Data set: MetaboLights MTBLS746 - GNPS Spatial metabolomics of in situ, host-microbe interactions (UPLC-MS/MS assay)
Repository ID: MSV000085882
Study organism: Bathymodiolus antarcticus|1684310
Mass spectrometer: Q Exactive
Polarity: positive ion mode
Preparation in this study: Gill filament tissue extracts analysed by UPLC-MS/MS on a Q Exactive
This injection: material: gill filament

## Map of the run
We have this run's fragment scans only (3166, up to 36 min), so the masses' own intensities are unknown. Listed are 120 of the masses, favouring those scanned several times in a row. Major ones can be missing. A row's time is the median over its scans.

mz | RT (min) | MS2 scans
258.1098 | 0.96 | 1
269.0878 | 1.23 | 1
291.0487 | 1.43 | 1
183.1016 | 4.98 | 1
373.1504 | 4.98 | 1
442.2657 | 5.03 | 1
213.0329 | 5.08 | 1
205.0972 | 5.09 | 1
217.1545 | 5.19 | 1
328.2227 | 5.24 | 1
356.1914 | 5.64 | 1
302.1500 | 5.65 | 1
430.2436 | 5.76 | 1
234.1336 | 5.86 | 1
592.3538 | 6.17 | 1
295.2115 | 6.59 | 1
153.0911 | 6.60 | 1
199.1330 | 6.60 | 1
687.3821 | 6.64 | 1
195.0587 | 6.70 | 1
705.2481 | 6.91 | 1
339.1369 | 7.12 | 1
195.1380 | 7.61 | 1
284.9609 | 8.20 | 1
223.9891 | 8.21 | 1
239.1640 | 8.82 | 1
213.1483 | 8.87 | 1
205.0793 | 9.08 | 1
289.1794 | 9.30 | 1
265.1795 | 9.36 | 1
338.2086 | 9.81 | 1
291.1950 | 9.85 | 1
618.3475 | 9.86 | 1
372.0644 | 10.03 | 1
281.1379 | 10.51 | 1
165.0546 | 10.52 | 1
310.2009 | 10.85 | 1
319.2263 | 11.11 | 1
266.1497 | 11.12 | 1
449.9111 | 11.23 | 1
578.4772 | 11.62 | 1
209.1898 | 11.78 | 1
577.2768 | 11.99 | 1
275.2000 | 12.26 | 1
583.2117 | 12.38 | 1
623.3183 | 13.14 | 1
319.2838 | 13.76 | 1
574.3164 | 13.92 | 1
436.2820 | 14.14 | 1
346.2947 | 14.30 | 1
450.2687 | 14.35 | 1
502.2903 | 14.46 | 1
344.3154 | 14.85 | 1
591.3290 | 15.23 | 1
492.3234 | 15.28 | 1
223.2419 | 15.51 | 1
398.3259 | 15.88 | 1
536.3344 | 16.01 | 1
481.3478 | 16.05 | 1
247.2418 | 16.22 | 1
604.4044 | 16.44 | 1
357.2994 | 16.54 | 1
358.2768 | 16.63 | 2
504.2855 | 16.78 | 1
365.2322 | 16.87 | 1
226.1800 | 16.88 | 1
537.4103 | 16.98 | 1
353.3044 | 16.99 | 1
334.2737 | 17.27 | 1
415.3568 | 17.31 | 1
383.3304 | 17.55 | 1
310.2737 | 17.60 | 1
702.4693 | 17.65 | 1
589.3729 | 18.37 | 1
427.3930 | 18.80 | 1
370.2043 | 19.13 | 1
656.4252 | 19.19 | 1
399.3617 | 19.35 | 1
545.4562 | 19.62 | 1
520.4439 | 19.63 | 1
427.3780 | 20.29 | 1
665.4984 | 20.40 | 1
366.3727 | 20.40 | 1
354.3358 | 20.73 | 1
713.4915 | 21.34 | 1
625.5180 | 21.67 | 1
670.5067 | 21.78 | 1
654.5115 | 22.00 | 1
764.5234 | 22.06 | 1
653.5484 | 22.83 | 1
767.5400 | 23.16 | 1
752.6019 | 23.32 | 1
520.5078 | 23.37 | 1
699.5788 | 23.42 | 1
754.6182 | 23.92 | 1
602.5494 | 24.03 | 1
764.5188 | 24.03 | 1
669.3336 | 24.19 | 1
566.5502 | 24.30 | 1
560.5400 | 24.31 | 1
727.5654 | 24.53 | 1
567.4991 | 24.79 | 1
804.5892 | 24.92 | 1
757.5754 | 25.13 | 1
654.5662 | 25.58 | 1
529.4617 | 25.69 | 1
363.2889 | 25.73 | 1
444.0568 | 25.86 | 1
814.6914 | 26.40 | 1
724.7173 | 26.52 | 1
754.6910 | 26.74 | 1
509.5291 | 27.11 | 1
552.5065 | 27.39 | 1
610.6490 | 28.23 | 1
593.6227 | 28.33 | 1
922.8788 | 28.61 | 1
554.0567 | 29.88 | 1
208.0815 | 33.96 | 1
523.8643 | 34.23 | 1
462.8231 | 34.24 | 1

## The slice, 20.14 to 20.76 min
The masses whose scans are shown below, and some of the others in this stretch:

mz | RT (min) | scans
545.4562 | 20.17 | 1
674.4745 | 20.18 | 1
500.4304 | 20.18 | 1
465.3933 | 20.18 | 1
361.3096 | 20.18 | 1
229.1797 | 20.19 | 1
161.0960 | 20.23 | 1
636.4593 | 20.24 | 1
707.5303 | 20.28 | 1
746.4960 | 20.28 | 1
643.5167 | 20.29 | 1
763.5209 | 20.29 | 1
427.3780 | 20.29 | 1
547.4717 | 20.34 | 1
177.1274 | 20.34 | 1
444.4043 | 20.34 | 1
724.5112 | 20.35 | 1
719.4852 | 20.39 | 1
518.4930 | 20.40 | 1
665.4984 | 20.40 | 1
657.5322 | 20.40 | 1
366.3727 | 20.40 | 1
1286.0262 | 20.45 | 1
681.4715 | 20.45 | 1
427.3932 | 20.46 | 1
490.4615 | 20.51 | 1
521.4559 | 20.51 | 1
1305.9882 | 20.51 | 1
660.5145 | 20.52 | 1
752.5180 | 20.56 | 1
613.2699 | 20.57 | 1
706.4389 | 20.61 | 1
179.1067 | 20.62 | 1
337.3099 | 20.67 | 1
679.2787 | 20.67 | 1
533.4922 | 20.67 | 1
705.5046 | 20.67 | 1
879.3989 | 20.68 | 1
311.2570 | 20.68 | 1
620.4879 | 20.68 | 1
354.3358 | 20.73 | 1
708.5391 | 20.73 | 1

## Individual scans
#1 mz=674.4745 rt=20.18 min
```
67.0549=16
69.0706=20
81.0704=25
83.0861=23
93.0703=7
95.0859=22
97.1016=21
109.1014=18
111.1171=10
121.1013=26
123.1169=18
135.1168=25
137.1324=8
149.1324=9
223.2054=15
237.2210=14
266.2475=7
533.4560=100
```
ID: Fragments are those of a phosphatidylethanolamine. Mass fits PE 31:2, C36H68NO8P, as [M+H]+. Sum composition; the individual chains are not resolved.
Annotated peaks: 67.0549: C5H7+; 69.0706: C5H9+; 81.0704: C6H9+; 83.0861: C6H11+; 93.0703: C7H9+; 95.0859: C7H11+; 97.1016: C7H13+; 109.1014: C8H13+; 111.1171: C8H15+; 121.1013: C9H13+; 123.1169: C9H15+; 135.1168: C10H15+; 137.1324: C10H17+; 149.1324: C11H17+; 223.2054: C15H27O+; 237.2210: C16H29O+; 266.2475: C17H32NO+; 533.4560: C34H61O4+

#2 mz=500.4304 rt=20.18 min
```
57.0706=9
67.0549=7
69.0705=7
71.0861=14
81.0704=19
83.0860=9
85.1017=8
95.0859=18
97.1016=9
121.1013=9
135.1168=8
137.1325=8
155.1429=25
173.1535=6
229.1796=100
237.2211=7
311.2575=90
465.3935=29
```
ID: Lipid: DG 10:0_16:1 (C29H54O5, [M+NH4]+). Double-bond positions are not determined.
Annotated peaks: 57.0706: C4H9+; 67.0549: C5H7+; 69.0705: C5H9+; 71.0861: C5H11+; 81.0704: C6H9+; 83.0860: C6H11+; 85.1017: C6H13+; 95.0859: C7H11+; 97.1016: C7H13+; 121.1013: C9H13+; 135.1168: C10H15+; 137.1325: C10H17+; 155.1429: C10H19O+; 173.1535: C10H21O2+; 229.1796: C13H25O3+; 237.2211: C16H29O+; 465.3935: C29H53O4+

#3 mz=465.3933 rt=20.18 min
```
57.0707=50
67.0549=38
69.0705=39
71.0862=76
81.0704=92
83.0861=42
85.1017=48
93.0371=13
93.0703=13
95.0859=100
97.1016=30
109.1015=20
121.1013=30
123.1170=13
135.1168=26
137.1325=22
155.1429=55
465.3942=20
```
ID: Appears at about the same time as scan 2, and together they fit one molecule, C29H54O5, as [M+NH4]+ there and [M+H-H2O]+ here. That would make the ion C29H53O4+.
Annotated peaks: 57.0707: C4H9+; 67.0549: C5H7+; 69.0705: C5H9+; 71.0862: C5H11+; 81.0704: C6H9+; 83.0861: C6H11+; 85.1017: C6H13+; 93.0703: C7H9+; 95.0859: C7H11+; 97.1016: C7H13+; 109.1015: C8H13+; 121.1013: C9H13+; 123.1170: C9H15+; 135.1168: C10H15+; 137.1325: C10H17+; 155.1429: C10H19O+; 465.3942: C29H53O4+ precursor

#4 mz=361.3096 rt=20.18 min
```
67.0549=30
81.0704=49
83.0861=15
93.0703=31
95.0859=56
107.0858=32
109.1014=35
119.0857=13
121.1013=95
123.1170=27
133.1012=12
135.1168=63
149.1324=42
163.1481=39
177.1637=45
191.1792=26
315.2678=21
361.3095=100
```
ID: Ion formula C24H41O2+; adduct and structure open. (p = 1.00).
Annotated peaks: 67.0549: C5H7+; 81.0704: C6H9+; 83.0861: C6H11+; 93.0703: C7H9+; 95.0859: C7H11+; 107.0858: C8H11+; 109.1014: C8H13+; 119.0857: C9H11+; 121.1013: C9H13+; 123.1170: C9H15+; 133.1012: C10H13+; 135.1168: C10H15+; 149.1324: C11H17+; 163.1481: C12H19+; 177.1637: C13H21+; 191.1792: C14H23+; 361.3095: C24H41O2+ precursor

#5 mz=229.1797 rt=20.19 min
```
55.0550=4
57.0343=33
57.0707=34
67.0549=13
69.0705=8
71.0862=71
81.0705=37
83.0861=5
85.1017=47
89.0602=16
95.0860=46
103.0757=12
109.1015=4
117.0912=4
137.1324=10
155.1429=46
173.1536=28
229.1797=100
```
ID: Ion formula C13H25O3+; adduct and structure open. (p = 1.00). Likely class: Glycerolipids.
Annotated peaks: 55.0550: C4H7+; 57.0343: C3H5O+; 57.0707: C4H9+; 67.0549: C5H7+; 69.0705: C5H9+; 71.0862: C5H11+; 81.0705: C6H9+; 83.0861: C6H11+; 85.1017: C6H13+; 95.0860: C7H11+; 103.0757: C5H11O2+; 109.1015: C8H13+; 117.0912: C6H13O2+; 137.1324: C10H17+; 155.1429: C10H19O+; 173.1536: C10H21O2+; 229.1797: C13H25O3+ precursor

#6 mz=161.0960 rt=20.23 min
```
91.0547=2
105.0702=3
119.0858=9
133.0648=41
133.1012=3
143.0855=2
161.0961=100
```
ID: Ion formula C11H13O+; adduct and structure open. (p = 1.00).
Annotated peaks: 91.0547: C7H7+; 105.0702: C8H9+; 119.0858: C9H11+; 133.0648: C9H9O+; 133.1012: C10H13+; 161.0961: C11H13O+ precursor

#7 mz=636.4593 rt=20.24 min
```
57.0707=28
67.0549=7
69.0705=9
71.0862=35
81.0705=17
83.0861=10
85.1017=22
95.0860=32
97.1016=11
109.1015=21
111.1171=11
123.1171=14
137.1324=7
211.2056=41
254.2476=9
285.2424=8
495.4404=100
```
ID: Lipid: PE 28:0 (C33H66NO8P, [M+H]+).
Annotated peaks: 57.0707: C4H9+; 67.0549: C5H7+; 69.0705: C5H9+; 71.0862: C5H11+; 81.0705: C6H9+; 83.0861: C6H11+; 85.1017: C6H13+; 95.0860: C7H11+; 97.1016: C7H13+; 109.1015: C8H13+; 111.1171: C8H15+; 123.1171: C9H15+; 137.1324: C10H17+; 211.2056: C14H27O+; 254.2476: C16H32NO+; 285.2424: C17H33O3+; 495.4404: C31H59O4+

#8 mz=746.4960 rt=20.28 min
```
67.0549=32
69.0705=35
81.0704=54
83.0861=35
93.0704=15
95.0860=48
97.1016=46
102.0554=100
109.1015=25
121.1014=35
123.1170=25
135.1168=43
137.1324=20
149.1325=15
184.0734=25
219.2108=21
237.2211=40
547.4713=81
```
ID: Likely formula C39H72NO10P ([M+H]+, ion C39H73NO10P+). (p = 0.93). Likely class: Glycerophospholipids.
Candidates for C39H72NO10P [M+H]+, with the chance of each: CCCCCCC=CCCCCCCCC(=O)OCC(COP(=O)(O)OCC(N)C(=O)OC)OC(=O)CCCCCCCC=CCCCCCC (in silico) (8%); CCCCCCC=CCCCCCCCC(=O)OCC(COP(=O)(O)OCCNCC(=O)O)OC(=O)CCCCCCCC=CCCCCCC (in silico) (7%); none of these (85%)
Annotated peaks: 67.0549: C5H7+; 69.0705: C5H9+; 81.0704: C6H9+; 83.0861: C6H11+; 93.0704: C7H9+; 95.0860: C7H11+; 97.1016: C7H13+; 102.0554: C4H8NO2+; 109.1015: C8H13+; 121.1014: C9H13+; 123.1170: C9H15+; 135.1168: C10H15+; 137.1324: C10H17+; 149.1325: C11H17+; 184.0734: C5H15NO4P+; 219.2108: C16H27+; 237.2211: C16H29O+

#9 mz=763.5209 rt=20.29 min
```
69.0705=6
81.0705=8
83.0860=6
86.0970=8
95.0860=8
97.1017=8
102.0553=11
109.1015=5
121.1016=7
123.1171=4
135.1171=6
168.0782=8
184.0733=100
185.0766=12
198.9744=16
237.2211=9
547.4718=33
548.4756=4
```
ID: Comes out with scan 8, and together they fit one molecule, C39H72NO10P, as [M+H]+ there and [M+NH4]+ here. Going by this scan only: Fragments with one fitting formula: 135.1171 C10H15+, 121.1016 C9H13+, 102.0553 C4H8NO2+, 97.1017 C7H13+, 95.0860 C7H11+, 86.0970 C5H12N+, 83.0860 C6H11+, 81.0705 C6H9+, 69.0705 C5H9+. No confident formula. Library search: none.

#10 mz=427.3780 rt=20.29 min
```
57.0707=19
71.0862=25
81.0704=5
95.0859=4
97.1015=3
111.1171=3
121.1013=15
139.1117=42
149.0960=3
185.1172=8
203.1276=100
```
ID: Likely formula C26H50O4 ([M+H]+, ion C26H51O4+). (p = 0.97). Likely class: Fatty Acyls.
Candidates for C26H50O4 [M+H]+, with the chance of each: bis (2ethylhexyl) sebacate, CCCCC(CC)COC(=O)CCCCCCCCC(=O)OCC(CC)CCCC (11%); Dioctyl sebacate, CCCCCCCCOC(=O)CCCCCCCCC(=O)OCCCCCCCC (8%); none of these (81%)
Annotated peaks: 57.0707: C4H9+; 71.0862: C5H11+; 81.0704: C6H9+; 121.1013: C9H13+; 139.1117: C9H15O+; 185.1172: C10H17O3+; 203.1276: C10H19O4+

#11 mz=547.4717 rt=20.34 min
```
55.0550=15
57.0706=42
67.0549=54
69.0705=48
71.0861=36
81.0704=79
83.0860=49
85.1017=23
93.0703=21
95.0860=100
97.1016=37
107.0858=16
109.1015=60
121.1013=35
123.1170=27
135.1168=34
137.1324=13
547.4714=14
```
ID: Ion formula C35H63O4+; adduct and structure open. (p = 0.99). Likely class: Glycerolipids.
Annotated peaks: 55.0550: C4H7+; 57.0706: C4H9+; 67.0549: C5H7+; 69.0705: C5H9+; 71.0861: C5H11+; 81.0704: C6H9+; 83.0860: C6H11+; 85.1017: C6H13+; 93.0703: C7H9+; 95.0860: C7H11+; 97.1016: C7H13+; 107.0858: C8H11+; 109.1015: C8H13+; 121.1013: C9H13+; 123.1170: C9H15+; 135.1168: C10H15+; 137.1324: C10H17+; 547.4714: C35H63O4+ precursor

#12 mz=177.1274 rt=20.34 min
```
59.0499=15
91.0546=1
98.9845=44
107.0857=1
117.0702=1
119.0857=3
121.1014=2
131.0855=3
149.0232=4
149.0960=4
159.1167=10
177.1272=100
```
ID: Ion formula C12H17O+; adduct and structure open.

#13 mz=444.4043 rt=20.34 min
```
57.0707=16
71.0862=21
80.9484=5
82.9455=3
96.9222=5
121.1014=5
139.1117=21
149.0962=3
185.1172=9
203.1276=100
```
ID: Appears at about the same time as scan 10, and together they fit one molecule, C26H50O4, as [M+H]+ there and [M+NH4]+ here. That would make the ion C26H54NO4+.
Candidates for C26H50O4 [M+NH4]+, with the chance of each: bis (2ethylhexyl) sebacate, CCCCC(CC)COC(=O)CCCCCCCCC(=O)OCC(CC)CCCC (22%); Dioctyl sebacate, CCCCCCCCOC(=O)CCCCCCCCC(=O)OCCCCCCCC (8%); none of these (70%)
Annotated peaks: 57.0707: C4H9+; 71.0862: C5H11+; 121.1014: C9H13+; 139.1117: C9H15O+; 185.1172: C10H17O3+; 203.1276: C10H19O4+

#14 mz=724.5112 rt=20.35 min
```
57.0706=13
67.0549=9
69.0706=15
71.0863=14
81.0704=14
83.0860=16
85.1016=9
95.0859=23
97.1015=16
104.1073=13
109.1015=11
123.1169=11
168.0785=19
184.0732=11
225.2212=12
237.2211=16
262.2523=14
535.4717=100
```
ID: Best ion formula, uncertain: C37H75NO10P+. (p = 0.83). Likely class: Glycerophospholipids.
Annotated peaks: 57.0706: C4H9+; 67.0549: C5H7+; 69.0706: C5H9+; 71.0863: C5H11+; 81.0704: C6H9+; 83.0860: C6H11+; 85.1016: C6H13+; 95.0859: C7H11+; 97.1015: C7H13+; 109.1015: C8H13+; 123.1169: C9H15+; 168.0785: C5H15NO3P+; 184.0732: C5H15NO4P+; 225.2212: C15H29O+; 237.2211: C16H29O+; 535.4717: C34H63O4+

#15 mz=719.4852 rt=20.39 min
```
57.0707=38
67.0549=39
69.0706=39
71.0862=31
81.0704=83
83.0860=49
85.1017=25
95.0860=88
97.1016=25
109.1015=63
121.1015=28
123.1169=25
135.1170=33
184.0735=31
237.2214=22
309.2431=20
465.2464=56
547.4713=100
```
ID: Fragments with one fitting formula: 135.1170 C10H15+, 123.1169 C9H15+, 121.1015 C9H13+, 109.1015 C8H13+, 97.1016 C7H13+, 95.0860 C7H11+, 85.1017 C6H13+, 83.0860 C6H11+, 81.0704 C6H9+, 71.0862 C5H11+. No confident formula. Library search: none.

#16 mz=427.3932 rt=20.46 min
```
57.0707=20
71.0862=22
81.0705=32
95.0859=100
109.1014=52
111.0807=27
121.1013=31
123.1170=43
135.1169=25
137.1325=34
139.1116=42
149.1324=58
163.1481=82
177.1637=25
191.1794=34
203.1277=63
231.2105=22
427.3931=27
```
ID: Likely formula C30H50O ([M+H]+, ion C30H51O+). (p = 0.92). Likely class: Prenol lipids.
Candidates for C30H50O [M+H]+, with the chance of each: Friedelin, CC1C(=O)CCC2C1(C)CCC1C2(C)CCC2(C)C3CC(C)(C)CCC3(C)CCC12C (48%); Germanicol, CC1(C)C=C2C3CCC4C5(C)CCC(O)C(C)(C)C5CCC4(C)C3(C)CCC2(C)CC1 (8%); CC1C(=O)CCC2C1(C)CCC1(C)C3(C)CCC4(C)CCC(C)(C)CC4C3CCC21C (5%); CC1CC(C)(C)CC2C1CCC1(C)C3CCC4(C)C(C)C(=O)CCC4C3(C)CCC21C (3%); none of these (36%)
Annotated peaks: 57.0707: C4H9+; 71.0862: C5H11+; 81.0705: C6H9+; 95.0859: C7H11+; 109.1014: C8H13+; 111.0807: C7H11O+; 121.1013: C9H13+; 123.1170: C9H15+; 135.1169: C10H15+; 137.1325: C10H17+; 139.1116: C9H15O+; 149.1324: C11H17+; 163.1481: C12H19+; 177.1637: C13H21+; 191.1794: C14H23+; 231.2105: C17H27+; 427.3931: C30H51O+ precursor

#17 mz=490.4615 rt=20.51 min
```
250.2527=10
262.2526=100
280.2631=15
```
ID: Likely formula C32H61NO3 ([M+H-H2O]+, ion C32H60NO2+). (p = 0.87).
Annotated peaks: 250.2527: C17H32N+; 262.2526: C18H32N+

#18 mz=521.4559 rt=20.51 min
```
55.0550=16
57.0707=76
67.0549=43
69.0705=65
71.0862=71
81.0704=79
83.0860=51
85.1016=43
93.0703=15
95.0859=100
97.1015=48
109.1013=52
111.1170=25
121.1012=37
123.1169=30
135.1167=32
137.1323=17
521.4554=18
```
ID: Likely formula C33H62O5 ([M+H-H2O]+, ion C33H61O4+). (p = 0.93). Likely class: Glycerolipids.
Annotated peaks: 55.0550: C4H7+; 57.0707: C4H9+; 67.0549: C5H7+; 69.0705: C5H9+; 71.0862: C5H11+; 81.0704: C6H9+; 83.0860: C6H11+; 85.1016: C6H13+; 93.0703: C7H9+; 95.0859: C7H11+; 97.1015: C7H13+; 109.1013: C8H13+; 111.1170: C8H15+; 121.1012: C9H13+; 123.1169: C9H15+; 135.1167: C10H15+; 137.1323: C10H17+; 521.4554: C33H61O4+ precursor

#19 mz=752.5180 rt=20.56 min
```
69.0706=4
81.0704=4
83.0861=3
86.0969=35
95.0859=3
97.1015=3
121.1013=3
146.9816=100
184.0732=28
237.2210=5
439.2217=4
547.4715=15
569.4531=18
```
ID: Likely formula C40H76NO8P ([M+Na]+, ion C40H76NNaO8P+). (p = 0.88).
Annotated peaks: 86.0969: C5H12N+; 146.9816: C2H5NaO4P+; 237.2210: C16H29O+; 547.4715: C33H64NaO4+

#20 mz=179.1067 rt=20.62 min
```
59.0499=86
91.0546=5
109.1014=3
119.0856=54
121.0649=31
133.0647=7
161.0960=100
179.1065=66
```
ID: Likely formula C11H14O2 ([M+H]+, ion C11H15O2+). (p = 0.96). Likely class: Organooxygen compounds.
Candidates for C11H14O2 [M+H]+, with the chance of each: 1-[4-(2-hydroxypropan-2-yl)phenyl]ethanone, CC(=O)c1ccc(C(C)(C)O)cc1 (31%); 1-[3-(2-hydroxypropan-2-yl)phenyl]ethanone, CC(=O)c1cccc(C(C)(C)O)c1 (8%); none of these (61%)
Annotated peaks: 59.0499: C3H7O+; 91.0546: C7H7+; 119.0856: C9H11+; 121.0649: C8H9O+; 133.0647: C9H9O+; 161.0960: C11H13O+; 179.1065: C11H15O2+ precursor

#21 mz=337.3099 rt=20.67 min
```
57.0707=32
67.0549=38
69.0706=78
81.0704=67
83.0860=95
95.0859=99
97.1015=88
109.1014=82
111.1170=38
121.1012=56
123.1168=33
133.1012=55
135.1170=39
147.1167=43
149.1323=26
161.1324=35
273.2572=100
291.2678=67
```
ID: Ion formula C22H41O2+; adduct and structure open. (p = 1.00).
Annotated peaks: 57.0707: C4H9+; 67.0549: C5H7+; 69.0706: C5H9+; 81.0704: C6H9+; 83.0860: C6H11+; 95.0859: C7H11+; 97.1015: C7H13+; 109.1014: C8H13+; 111.1170: C8H15+; 121.1012: C9H13+; 123.1168: C9H15+; 133.1012: C10H13+; 135.1170: C10H15+; 147.1167: C11H15+; 149.1323: C11H17+; 161.1324: C12H17+

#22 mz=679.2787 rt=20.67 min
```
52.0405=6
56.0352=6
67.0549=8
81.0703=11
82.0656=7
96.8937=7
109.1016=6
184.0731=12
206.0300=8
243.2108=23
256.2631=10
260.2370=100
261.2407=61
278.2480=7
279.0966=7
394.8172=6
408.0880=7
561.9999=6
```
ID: Fragments with one fitting formula: 109.1016 C8H13+, 82.0656 C5H8N+, 81.0703 C6H9+. No confident formula. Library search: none.

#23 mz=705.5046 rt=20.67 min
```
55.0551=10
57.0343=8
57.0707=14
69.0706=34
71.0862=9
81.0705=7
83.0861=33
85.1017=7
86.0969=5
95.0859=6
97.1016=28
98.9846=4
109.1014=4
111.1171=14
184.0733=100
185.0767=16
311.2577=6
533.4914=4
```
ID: Fragments with one fitting formula: 111.1171 C8H15+, 97.1016 C7H13+, 95.0859 C7H11+, 85.1017 C6H13+, 83.0861 C6H11+, 81.0705 C6H9+. No confident formula. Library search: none.

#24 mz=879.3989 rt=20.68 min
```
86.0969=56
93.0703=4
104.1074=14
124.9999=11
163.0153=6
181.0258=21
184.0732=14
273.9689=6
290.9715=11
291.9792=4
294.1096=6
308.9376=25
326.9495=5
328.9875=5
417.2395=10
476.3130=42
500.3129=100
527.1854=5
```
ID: Fragments with one fitting formula: 104.1074 C5H14NO+, 86.0969 C5H12N+. No confident formula. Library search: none.

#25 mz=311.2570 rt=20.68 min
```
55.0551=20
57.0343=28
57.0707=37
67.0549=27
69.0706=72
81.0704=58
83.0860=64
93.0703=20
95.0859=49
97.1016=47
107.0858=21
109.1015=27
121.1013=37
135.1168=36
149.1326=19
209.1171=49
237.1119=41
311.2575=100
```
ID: Ion formula C19H35O3+; adduct and structure open. (p = 1.00). Likely class: Glycerolipids.
Annotated peaks: 55.0551: C4H7+; 57.0343: C3H5O+; 57.0707: C4H9+; 67.0549: C5H7+; 69.0706: C5H9+; 81.0704: C6H9+; 83.0860: C6H11+; 93.0703: C7H9+; 95.0859: C7H11+; 97.1016: C7H13+; 107.0858: C8H11+; 109.1015: C8H13+; 121.1013: C9H13+; 135.1168: C10H15+; 149.1326: C11H17+; 311.2575: C19H35O3+ precursor

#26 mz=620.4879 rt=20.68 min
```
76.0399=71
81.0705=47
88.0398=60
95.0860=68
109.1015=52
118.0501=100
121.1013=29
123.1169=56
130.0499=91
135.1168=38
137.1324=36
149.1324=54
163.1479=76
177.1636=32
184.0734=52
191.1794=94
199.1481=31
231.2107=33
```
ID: Fragments with one fitting formula: 149.1324 C11H17+, 137.1324 C10H17+, 135.1168 C10H15+, 130.0499 C5H8NO3+, 123.1169 C9H15+, 121.1013 C9H13+, 118.0501 C4H8NO3+, 109.1015 C8H13+, 95.0860 C7H11+, 88.0398 C3H6NO2+, 81.0705 C6H9+, 76.0399 C2H6NO2+. No confident formula. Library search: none.

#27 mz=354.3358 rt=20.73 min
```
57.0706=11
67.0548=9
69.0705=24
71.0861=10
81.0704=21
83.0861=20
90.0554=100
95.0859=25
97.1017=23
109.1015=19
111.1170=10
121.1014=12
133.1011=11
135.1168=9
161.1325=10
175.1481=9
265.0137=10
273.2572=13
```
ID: Likely formula C22H43NO2 ([M+H]+, ion C22H44NO2+). (p = 0.82).
Annotated peaks: 57.0706: C4H9+; 67.0548: C5H7+; 69.0705: C5H9+; 71.0861: C5H11+; 81.0704: C6H9+; 83.0861: C6H11+; 90.0554: C3H8NO2+; 95.0859: C7H11+; 97.1017: C7H13+; 109.1015: C8H13+; 111.1170: C8H15+; 121.1014: C9H13+; 133.1011: C10H13+; 135.1168: C10H15+; 161.1325: C12H17+; 175.1481: C13H19+

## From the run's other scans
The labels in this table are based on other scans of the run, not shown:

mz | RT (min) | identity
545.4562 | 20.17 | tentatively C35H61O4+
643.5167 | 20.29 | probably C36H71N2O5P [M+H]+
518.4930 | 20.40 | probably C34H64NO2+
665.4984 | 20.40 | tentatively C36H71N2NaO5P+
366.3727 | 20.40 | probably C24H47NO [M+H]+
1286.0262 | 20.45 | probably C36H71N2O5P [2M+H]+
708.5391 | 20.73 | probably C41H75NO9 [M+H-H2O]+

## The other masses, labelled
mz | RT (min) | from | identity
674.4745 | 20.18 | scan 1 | PE 31:2, C36H68NO8P [M+H]+
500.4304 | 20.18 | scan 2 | DG 10:0_16:1, C29H54O5 [M+NH4]+
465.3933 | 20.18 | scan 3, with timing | probably [M+H-H2O]+ of the molecule that gives 500.4304 (DG 10:0_16:1)
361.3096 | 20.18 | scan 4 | C24H41O2+
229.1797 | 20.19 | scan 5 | C13H25O3+
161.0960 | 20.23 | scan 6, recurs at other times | C11H13O+ (perhaps background, or a peak's tail)
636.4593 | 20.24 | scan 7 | PE 28:0, C33H66NO8P [M+H]+
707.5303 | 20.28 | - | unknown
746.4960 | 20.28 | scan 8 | probably C39H72NO10P [M+H]+
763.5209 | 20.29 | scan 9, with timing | probably [M+NH4]+ of the molecule that gives 746.4960 (C39H72NO10P)
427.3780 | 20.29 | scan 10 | probably C26H50O4 [M+H]+
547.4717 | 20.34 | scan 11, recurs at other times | C35H63O4+ (perhaps background, or a peak's tail)
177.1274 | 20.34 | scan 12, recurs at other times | probably C12H17O+ (perhaps background, or a peak's tail)
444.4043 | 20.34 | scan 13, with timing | probably [M+NH4]+ of the molecule that gives 427.3780 (C26H50O4)
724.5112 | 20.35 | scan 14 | tentatively C37H75NO10P+
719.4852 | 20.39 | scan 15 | unknown
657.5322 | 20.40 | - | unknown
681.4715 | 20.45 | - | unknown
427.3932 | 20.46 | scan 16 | probably C30H50O [M+H]+
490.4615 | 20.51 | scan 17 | probably C32H61NO3 [M+H-H2O]+
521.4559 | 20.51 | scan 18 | probably C33H62O5 [M+H-H2O]+
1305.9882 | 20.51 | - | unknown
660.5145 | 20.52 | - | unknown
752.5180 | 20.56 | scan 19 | probably C40H76NO8P [M+Na]+
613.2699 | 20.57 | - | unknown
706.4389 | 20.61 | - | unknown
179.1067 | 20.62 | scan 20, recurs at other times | probably C11H14O2 [M+H]+ (perhaps background, or a peak's tail)
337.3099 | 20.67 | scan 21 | C22H41O2+
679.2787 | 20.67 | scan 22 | unknown
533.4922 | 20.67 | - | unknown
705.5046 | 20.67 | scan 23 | unknown
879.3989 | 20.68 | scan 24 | unknown
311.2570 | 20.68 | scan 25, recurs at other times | C19H35O3+ (perhaps background, or a peak's tail)
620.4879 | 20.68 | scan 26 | unknown
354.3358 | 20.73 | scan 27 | probably C22H43NO2 [M+H]+

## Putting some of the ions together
- At 20.18 min, 2 masses probably come from one molecule, DG 10:0_16:1 (C29H54O5): 500.4304 [M+NH4]+ and 465.3933 [M+H-H2O]+.
- At 20.28 min, 2 masses probably come from one molecule, C39H72NO10P: 746.4960 [M+H]+ and 763.5209 [M+NH4]+.
- At 20.29 min, 2 masses probably come from one molecule, C26H50O4: 427.3780 [M+H]+ and 444.4043 [M+NH4]+.